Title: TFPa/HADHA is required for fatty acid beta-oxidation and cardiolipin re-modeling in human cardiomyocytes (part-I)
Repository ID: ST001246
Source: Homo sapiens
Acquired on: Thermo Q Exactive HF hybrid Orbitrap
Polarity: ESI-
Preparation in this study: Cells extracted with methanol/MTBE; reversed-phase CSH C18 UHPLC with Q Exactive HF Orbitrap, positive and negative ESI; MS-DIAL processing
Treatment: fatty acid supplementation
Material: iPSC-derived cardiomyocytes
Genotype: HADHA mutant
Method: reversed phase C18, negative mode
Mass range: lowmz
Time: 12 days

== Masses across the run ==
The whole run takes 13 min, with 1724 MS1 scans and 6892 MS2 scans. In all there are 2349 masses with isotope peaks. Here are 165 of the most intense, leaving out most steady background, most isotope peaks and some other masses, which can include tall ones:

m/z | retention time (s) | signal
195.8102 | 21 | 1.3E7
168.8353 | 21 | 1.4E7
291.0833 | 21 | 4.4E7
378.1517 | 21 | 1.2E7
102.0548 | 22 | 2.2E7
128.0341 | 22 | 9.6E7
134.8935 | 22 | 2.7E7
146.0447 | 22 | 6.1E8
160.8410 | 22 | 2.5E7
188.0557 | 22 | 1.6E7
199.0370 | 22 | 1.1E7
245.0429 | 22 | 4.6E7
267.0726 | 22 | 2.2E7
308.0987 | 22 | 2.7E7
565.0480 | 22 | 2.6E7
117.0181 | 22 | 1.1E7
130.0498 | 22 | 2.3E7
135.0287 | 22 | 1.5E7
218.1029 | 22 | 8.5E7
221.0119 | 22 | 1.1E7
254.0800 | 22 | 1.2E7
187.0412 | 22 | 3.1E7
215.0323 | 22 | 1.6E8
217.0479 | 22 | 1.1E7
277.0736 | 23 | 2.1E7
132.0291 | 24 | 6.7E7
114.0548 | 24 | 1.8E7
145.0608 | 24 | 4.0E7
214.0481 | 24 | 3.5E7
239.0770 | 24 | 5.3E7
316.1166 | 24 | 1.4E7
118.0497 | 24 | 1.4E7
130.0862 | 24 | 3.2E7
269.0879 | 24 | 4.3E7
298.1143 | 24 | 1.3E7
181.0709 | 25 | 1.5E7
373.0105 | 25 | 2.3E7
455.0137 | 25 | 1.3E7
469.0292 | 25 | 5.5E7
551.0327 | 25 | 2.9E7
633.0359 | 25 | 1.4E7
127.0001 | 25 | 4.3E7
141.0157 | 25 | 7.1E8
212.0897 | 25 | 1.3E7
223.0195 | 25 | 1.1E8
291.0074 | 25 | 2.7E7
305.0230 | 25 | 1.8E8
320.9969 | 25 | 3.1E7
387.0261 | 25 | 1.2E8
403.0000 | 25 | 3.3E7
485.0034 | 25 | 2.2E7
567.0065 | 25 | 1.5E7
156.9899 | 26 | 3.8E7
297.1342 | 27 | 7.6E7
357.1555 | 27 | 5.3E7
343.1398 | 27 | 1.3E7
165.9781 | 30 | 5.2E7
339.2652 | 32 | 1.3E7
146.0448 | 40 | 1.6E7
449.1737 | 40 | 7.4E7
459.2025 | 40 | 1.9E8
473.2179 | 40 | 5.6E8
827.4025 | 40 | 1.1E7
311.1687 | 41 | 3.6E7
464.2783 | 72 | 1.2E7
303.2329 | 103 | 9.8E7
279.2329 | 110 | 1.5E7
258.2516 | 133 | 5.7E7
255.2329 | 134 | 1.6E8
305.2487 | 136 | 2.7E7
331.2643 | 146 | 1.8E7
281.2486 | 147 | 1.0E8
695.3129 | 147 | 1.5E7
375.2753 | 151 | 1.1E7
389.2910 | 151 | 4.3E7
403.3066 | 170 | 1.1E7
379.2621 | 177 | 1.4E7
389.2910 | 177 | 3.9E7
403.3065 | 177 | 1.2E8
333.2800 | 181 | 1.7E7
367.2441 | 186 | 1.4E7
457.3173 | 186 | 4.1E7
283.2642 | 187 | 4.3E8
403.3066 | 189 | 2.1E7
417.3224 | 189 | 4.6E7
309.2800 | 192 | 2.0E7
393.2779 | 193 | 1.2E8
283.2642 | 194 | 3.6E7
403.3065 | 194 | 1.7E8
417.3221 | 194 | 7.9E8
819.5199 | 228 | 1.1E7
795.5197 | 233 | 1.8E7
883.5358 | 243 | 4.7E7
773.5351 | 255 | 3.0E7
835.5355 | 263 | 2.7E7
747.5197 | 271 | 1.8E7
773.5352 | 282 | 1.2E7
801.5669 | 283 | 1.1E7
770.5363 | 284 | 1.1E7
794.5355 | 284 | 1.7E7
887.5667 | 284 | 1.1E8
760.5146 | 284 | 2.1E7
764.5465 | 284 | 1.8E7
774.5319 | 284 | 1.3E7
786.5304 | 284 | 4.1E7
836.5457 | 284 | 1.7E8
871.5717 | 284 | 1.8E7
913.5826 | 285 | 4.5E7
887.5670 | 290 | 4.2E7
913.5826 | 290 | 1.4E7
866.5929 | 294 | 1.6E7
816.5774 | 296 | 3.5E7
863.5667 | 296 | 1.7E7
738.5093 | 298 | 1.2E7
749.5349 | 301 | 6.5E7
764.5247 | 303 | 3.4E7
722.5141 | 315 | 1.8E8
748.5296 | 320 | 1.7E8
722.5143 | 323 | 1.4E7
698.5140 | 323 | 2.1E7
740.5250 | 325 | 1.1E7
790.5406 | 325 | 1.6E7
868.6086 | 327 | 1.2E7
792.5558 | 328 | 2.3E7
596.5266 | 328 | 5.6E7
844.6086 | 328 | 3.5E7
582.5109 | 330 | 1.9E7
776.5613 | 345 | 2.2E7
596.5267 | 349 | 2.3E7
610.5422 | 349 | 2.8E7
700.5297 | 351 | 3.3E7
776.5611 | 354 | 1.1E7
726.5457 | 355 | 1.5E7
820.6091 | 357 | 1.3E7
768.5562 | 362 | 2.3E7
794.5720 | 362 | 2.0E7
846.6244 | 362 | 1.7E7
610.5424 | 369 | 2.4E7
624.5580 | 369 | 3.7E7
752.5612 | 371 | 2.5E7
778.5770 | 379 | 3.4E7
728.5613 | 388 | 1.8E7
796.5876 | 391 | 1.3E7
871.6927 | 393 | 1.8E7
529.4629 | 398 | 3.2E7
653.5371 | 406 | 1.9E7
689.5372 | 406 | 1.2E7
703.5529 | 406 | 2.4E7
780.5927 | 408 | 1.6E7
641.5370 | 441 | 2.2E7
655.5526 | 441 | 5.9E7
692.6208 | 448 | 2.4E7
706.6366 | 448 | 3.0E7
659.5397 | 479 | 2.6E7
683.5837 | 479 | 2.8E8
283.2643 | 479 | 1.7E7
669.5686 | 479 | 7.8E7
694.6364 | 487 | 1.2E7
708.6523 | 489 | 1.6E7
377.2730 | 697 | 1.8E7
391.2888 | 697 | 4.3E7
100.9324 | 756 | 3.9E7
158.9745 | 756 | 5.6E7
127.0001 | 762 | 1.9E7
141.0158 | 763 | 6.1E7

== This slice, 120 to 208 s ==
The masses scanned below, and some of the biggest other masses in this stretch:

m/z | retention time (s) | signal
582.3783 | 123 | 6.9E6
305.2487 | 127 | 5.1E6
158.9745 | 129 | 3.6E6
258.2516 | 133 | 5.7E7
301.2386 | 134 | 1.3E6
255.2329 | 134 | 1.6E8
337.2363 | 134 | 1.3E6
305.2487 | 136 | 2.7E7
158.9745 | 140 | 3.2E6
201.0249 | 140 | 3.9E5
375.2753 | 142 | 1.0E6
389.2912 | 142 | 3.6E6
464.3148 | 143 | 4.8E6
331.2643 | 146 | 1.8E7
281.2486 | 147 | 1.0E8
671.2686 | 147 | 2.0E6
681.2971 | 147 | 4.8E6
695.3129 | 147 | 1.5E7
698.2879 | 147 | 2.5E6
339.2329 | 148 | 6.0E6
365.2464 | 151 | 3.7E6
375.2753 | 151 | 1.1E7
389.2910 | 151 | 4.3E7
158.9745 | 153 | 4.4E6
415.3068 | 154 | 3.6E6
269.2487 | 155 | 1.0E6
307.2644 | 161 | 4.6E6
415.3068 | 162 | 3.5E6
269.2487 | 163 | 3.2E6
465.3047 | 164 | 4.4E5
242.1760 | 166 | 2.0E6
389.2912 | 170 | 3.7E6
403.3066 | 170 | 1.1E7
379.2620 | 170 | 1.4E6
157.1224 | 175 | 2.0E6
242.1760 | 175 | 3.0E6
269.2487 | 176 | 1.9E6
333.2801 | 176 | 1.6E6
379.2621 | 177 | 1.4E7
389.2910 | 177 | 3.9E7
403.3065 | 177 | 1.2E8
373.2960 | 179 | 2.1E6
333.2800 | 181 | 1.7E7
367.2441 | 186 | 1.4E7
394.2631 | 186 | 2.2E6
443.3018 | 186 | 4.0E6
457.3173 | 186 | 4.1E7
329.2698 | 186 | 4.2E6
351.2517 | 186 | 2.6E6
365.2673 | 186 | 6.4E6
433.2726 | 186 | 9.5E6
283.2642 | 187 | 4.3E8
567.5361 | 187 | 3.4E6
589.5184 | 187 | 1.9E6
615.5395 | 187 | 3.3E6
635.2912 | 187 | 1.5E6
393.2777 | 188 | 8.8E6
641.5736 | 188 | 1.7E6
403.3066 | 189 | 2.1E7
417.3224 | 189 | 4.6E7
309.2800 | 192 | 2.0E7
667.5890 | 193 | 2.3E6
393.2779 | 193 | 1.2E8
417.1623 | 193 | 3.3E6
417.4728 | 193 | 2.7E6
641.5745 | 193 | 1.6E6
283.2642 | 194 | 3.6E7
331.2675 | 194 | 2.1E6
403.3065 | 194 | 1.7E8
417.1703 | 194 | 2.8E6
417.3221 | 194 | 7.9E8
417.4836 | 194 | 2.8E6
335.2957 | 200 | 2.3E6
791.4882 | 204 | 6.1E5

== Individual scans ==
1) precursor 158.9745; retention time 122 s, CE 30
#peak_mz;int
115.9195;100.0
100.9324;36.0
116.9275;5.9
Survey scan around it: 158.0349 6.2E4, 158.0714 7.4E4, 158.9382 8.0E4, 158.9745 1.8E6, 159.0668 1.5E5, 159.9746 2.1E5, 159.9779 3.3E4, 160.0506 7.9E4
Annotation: Reads as inorganic or metal-containing ion.

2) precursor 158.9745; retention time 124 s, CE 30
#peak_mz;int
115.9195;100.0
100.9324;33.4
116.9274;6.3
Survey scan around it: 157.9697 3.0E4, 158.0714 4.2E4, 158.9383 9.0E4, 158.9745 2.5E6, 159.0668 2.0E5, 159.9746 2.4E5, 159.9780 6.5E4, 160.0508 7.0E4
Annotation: Reads as inorganic or metal-containing ion.

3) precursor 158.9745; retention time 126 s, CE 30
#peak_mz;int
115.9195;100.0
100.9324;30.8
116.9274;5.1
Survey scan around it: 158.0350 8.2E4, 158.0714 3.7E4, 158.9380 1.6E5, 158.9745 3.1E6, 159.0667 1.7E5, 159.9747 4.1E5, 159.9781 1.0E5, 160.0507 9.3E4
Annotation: Reads as inorganic or metal-containing ion.

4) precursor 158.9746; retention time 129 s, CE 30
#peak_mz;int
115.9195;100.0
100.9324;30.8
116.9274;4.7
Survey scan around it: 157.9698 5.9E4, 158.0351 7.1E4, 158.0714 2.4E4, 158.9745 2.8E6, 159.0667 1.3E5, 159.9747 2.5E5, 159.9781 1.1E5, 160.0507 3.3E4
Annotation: Reads as inorganic or metal-containing ion.

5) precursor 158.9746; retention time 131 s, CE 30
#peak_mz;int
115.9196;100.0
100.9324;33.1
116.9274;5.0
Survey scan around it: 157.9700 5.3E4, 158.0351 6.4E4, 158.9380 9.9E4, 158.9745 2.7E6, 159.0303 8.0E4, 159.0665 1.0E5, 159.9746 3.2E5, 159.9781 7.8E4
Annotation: Reads as inorganic or metal-containing ion.

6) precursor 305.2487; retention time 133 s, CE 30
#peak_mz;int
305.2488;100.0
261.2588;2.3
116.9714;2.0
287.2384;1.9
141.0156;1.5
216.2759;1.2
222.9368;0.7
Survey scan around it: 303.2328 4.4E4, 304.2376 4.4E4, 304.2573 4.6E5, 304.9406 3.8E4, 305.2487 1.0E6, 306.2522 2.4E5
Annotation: Tentatively the lipid FA 20:3 (C20H34O2, [M-H]-).

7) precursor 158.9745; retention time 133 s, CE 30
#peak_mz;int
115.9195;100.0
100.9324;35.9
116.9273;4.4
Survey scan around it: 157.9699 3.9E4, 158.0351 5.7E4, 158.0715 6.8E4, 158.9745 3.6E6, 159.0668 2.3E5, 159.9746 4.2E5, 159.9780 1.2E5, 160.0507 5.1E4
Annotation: Reads as inorganic or metal-containing ion.

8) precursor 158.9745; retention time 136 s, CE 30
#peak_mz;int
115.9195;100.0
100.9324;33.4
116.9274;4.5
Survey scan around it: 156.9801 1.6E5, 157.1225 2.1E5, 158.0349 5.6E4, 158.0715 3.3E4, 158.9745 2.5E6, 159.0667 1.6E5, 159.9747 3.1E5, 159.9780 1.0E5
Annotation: Reads as inorganic or metal-containing ion.

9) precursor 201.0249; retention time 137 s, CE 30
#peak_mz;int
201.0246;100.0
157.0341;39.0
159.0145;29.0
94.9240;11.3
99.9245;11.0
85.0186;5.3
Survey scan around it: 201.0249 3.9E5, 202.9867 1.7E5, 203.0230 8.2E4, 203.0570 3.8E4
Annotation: Neutral losses: C2H2O to 159.0145, CO2 to 157.0341. Formula: undetermined. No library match.

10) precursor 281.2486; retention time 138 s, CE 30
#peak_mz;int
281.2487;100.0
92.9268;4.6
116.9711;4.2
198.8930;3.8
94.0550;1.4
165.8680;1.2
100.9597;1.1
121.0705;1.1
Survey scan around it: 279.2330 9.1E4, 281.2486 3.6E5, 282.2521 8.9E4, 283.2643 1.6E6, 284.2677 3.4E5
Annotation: Best ion formula, uncertain: C18H33O2-.

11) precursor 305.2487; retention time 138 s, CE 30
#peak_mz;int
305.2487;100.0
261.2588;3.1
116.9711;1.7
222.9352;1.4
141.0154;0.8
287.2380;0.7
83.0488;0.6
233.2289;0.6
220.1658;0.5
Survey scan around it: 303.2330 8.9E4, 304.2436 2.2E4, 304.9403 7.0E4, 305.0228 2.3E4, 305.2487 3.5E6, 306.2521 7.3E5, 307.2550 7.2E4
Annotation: Tentatively the lipid FA 20:3 (C20H34O2, [M-H]-).

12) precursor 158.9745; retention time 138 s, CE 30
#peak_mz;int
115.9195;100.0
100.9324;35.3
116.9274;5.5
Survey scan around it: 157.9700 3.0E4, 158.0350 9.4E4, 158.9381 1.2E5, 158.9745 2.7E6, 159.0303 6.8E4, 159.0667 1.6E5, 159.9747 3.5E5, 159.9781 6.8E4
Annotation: Reads as inorganic or metal-containing ion.

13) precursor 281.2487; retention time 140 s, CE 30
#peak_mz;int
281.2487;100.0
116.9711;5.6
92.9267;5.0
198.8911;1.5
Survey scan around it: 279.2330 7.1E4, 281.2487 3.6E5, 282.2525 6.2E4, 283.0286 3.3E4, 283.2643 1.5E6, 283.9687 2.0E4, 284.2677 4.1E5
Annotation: The ion is C18H33O2-. This scan alone may not settle the call.

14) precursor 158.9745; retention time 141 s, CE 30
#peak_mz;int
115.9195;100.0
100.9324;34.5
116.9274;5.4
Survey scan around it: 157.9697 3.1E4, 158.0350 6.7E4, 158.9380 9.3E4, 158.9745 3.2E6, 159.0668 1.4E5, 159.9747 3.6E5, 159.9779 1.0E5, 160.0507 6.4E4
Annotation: Reads as inorganic or metal-containing ion.

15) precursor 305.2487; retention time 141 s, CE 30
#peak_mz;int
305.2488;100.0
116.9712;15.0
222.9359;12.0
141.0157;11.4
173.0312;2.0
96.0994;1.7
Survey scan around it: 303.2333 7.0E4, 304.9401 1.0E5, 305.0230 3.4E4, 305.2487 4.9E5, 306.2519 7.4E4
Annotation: Best ion formula, uncertain: C20H33O2-. This scan alone may not settle the call.

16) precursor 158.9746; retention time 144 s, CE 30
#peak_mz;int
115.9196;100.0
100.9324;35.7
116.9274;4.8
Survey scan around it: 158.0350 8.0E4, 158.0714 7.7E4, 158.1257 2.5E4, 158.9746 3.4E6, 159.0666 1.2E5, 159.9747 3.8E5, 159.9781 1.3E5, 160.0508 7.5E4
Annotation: Reads as inorganic or metal-containing ion.

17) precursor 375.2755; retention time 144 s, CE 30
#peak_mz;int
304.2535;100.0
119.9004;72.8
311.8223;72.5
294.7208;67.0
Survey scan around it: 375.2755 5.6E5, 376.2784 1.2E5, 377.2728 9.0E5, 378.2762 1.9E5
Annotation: Best ion formula, uncertain: C20H39O6-. Some main peaks are unassigned, so the spectrum may be mixed.

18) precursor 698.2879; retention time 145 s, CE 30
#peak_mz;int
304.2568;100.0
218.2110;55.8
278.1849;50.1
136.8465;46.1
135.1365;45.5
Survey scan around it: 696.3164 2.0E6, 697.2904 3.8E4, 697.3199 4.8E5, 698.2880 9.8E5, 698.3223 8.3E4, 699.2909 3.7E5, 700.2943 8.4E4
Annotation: Level 4: C29H40F3N9O8 | [M-H]-.
Peak assignments: 304.2568 C16H32F2N3-

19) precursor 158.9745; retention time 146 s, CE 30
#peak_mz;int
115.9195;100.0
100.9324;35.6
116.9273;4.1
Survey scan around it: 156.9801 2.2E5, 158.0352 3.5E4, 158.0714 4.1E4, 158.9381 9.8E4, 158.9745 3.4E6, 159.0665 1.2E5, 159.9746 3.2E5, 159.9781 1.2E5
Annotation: Reads as inorganic or metal-containing ion.

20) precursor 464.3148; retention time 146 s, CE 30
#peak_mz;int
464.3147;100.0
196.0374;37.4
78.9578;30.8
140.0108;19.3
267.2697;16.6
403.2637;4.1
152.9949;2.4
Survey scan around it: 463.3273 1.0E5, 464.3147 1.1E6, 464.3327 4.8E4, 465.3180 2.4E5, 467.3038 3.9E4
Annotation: The ion is C23H47NO6P-. Likely class: Glycerophospholipids.
Peak assignments: 140.0108 C2H7NO4P-; 152.9949 C3H6O5P-; 196.0374 C5H11NO5P-; 267.2697 C18H35O-; 464.3147 C23H47NO6P- (precursor)

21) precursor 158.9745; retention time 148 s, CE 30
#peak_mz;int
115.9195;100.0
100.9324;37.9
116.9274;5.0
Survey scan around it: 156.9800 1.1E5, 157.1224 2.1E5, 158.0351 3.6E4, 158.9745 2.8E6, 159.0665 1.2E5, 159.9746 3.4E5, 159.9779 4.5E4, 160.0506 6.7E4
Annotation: Reads as inorganic or metal-containing ion.

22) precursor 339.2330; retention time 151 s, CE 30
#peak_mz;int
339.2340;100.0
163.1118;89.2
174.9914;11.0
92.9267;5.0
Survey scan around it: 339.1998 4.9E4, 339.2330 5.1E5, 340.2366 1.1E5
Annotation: Best ion formula, uncertain: C23H31O2-. This scan alone may not settle the call.

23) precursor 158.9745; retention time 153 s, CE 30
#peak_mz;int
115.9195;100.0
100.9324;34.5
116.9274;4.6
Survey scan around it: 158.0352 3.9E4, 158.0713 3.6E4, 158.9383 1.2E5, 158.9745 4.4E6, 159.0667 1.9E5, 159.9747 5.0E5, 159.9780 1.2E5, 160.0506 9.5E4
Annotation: Reads as inorganic or metal-containing ion.

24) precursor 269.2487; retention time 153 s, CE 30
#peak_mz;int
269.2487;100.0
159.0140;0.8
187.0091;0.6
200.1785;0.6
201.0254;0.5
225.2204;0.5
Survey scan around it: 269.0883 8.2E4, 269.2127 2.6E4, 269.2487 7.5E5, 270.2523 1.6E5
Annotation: Best ion formula, uncertain: C17H33O2-.

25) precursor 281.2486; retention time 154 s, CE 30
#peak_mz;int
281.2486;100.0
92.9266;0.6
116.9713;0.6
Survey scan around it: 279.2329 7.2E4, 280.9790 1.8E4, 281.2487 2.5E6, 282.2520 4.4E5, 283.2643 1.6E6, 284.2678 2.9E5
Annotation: Reads as inorganic or metal-containing ion. This scan alone may not settle the call.

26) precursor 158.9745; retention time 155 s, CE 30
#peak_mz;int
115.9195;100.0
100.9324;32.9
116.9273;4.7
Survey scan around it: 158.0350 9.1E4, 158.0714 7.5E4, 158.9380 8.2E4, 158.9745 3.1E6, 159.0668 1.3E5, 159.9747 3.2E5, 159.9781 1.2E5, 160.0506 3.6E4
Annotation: Reads as inorganic or metal-containing ion.

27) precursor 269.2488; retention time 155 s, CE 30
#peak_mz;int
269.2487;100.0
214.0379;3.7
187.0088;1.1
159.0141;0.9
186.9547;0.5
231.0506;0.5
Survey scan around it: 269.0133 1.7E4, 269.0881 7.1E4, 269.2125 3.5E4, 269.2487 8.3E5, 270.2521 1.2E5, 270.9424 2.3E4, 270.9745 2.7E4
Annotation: Best ion formula, uncertain: C17H33O2-.

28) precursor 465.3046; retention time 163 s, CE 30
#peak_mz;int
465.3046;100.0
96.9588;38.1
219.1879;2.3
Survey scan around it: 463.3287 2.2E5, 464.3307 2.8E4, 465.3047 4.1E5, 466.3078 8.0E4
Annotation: Best ion formula, uncertain: C27H45O4S-.

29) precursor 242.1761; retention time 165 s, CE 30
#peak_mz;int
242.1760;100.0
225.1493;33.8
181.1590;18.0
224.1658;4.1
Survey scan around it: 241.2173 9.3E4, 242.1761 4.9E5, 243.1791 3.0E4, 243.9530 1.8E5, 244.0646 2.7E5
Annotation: C13H24NO3-; most likely C13H25NO3 as [M-H]-. No structure assigned. Likely class: Fatty Acyls.
Peak assignments: 181.1590 C12H21O- (CH3NO2 lost); 224.1658 C13H22NO2- (H2O lost); 225.1493 C13H21O3- (NH3 lost); 242.1760 C13H24NO3- (precursor)
Chance of each structure for C13H25NO3 [M-H]-: 13-amino-13-oxotridecanoic acid, NC(=O)CCCCCCCCCCCC(=O)O (in silico) 17%; other 83%

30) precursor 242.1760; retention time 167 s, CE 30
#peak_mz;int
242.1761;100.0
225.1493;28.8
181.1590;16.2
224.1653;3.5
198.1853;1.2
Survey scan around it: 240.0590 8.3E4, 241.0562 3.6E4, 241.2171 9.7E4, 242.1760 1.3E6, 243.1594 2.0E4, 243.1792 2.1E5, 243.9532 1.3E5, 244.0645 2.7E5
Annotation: C13H24NO3-; most likely C13H25NO3 as [M-H]-. No structure assigned. Likely class: Fatty Acyls.
Peak assignments: 181.1590 C12H21O- (CH3NO2 lost); 224.1653 C13H22NO2- (H2O lost); 225.1493 C13H21O3- (NH3 lost); 242.1761 C13H24NO3- (precursor)
Chance of each structure for C13H25NO3 [M-H]-: 13-amino-13-oxotridecanoic acid, NC(=O)CCCCCCCCCCCC(=O)O (in silico) 17%; other 83%

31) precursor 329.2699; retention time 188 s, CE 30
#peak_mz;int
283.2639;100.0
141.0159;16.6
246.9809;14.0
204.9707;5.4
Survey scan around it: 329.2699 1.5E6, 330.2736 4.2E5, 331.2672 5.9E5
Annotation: The ion is C19H37O4-. Likely class: Fatty Acyls.
Peak assignments: 283.2639 C18H35O2- (CH2O2 lost)

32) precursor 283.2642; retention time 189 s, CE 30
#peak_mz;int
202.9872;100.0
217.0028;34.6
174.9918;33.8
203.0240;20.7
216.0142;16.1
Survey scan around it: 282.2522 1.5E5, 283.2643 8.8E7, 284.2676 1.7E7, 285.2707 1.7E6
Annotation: Best ion formula, uncertain: C18H35O2-. This ion alone may not settle the call. Some main peaks are unassigned, so the spectrum may be mixed.

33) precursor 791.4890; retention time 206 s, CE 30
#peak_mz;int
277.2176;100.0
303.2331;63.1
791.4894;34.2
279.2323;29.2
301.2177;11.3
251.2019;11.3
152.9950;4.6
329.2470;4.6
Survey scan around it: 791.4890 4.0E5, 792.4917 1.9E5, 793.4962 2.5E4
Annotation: PG 18:3_20:4, C44H73O10P, [M-H]-; phosphatidylglycerol (or its isomer BMP) by its class-specific fragments.
Peak assignments: 152.9950 C3H6O5P-; 251.2019 C16H27O2-; 277.2176 C18H29O2-; 279.2323 C18H31O2-; 301.2177 C20H29O2-; 303.2331 C20H31O2-; 791.4894 C44H72O10P- (precursor)

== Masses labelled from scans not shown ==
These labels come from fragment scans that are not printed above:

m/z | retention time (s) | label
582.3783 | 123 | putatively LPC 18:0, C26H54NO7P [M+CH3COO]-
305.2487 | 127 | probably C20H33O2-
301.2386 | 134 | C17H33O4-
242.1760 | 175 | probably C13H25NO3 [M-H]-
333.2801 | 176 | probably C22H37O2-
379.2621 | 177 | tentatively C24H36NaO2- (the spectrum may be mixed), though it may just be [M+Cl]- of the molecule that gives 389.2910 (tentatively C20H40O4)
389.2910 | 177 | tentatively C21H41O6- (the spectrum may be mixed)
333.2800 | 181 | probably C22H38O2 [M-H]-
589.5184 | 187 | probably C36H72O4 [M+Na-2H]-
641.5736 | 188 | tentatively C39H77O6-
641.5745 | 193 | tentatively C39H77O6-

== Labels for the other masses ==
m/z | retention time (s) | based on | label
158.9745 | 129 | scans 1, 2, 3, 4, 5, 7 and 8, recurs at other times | probably an inorganic or metal-containing ion (perhaps background, or a peak's tail)
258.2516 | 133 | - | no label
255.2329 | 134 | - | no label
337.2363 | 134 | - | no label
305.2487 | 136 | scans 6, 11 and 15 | tentatively FA 20:3, C20H34O2 [M-H]-
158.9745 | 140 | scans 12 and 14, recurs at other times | probably an inorganic or metal-containing ion (perhaps background, or a peak's tail)
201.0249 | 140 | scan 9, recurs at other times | no label (perhaps background, or a peak's tail)
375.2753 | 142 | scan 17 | tentatively C20H39O6- (the spectrum may be mixed)
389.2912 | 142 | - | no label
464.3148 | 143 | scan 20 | C23H47NO6P-
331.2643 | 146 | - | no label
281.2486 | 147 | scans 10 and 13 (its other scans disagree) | tentatively C18H33O2-
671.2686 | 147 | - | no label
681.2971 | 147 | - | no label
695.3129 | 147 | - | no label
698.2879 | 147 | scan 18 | probably C29H40F3N9O8 [M-H]-
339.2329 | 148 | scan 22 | tentatively C23H31O2-
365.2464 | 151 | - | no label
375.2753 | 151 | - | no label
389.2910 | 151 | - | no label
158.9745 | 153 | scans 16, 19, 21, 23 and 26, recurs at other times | probably an inorganic or metal-containing ion (perhaps background, or a peak's tail)
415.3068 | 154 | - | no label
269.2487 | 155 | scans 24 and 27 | tentatively C17H33O2-
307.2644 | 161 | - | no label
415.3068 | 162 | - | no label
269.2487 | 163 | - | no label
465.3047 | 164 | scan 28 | tentatively C27H45O4S-
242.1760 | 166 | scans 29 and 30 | probably C13H25NO3 [M-H]-
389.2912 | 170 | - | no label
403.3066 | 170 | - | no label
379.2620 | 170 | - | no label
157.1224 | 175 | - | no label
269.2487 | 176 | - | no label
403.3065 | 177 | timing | probably [M+CH3COO]- of the molecule that gives 389.2910 (tentatively C20H40O4)
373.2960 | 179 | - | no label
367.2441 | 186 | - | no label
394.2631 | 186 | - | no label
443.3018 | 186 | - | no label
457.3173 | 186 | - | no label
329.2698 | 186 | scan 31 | C19H37O4-
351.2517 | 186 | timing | probably [M-H+HCOONa]- of the molecule that gives 283.2642 (tentatively C18H36O2)
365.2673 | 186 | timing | probably [M-H+CH3COONa]- of the molecule that gives 283.2642 (tentatively C18H36O2)
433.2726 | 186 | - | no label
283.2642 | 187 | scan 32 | tentatively C18H35O2- (the spectrum may be mixed), which with 351.2517 and 365.2673 fits [M-H]- of C18H36O2
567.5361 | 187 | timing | probably [M-H]- of the molecule that gives 589.5184 (C36H72O4)
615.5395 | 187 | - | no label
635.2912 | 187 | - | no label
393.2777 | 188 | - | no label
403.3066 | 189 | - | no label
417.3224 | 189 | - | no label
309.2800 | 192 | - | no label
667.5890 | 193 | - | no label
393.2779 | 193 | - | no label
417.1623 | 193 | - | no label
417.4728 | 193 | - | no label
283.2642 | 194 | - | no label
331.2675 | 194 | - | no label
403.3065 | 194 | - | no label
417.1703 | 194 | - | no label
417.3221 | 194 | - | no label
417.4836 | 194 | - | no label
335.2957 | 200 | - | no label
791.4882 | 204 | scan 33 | PG 18:3_20:4 or its isomer BMP, C44H73O10P [M-H]-

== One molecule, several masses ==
- At 177 s, 2 masses probably come from one molecule, C20H40O4: 389.2910 [M+HCOO]- and 403.3065 [M+CH3COO]-.
- At 187 s, 2 masses probably come from one molecule, C36H72O4: 589.5184 [M+Na-2H]- and 567.5361 [M-H]-.
- At 187 s, 3 masses probably come from one molecule, C18H36O2: 283.2642 [M-H]-, 351.2517 [M-H+HCOONa]- and 365.2673 [M-H+CH3COONa]-.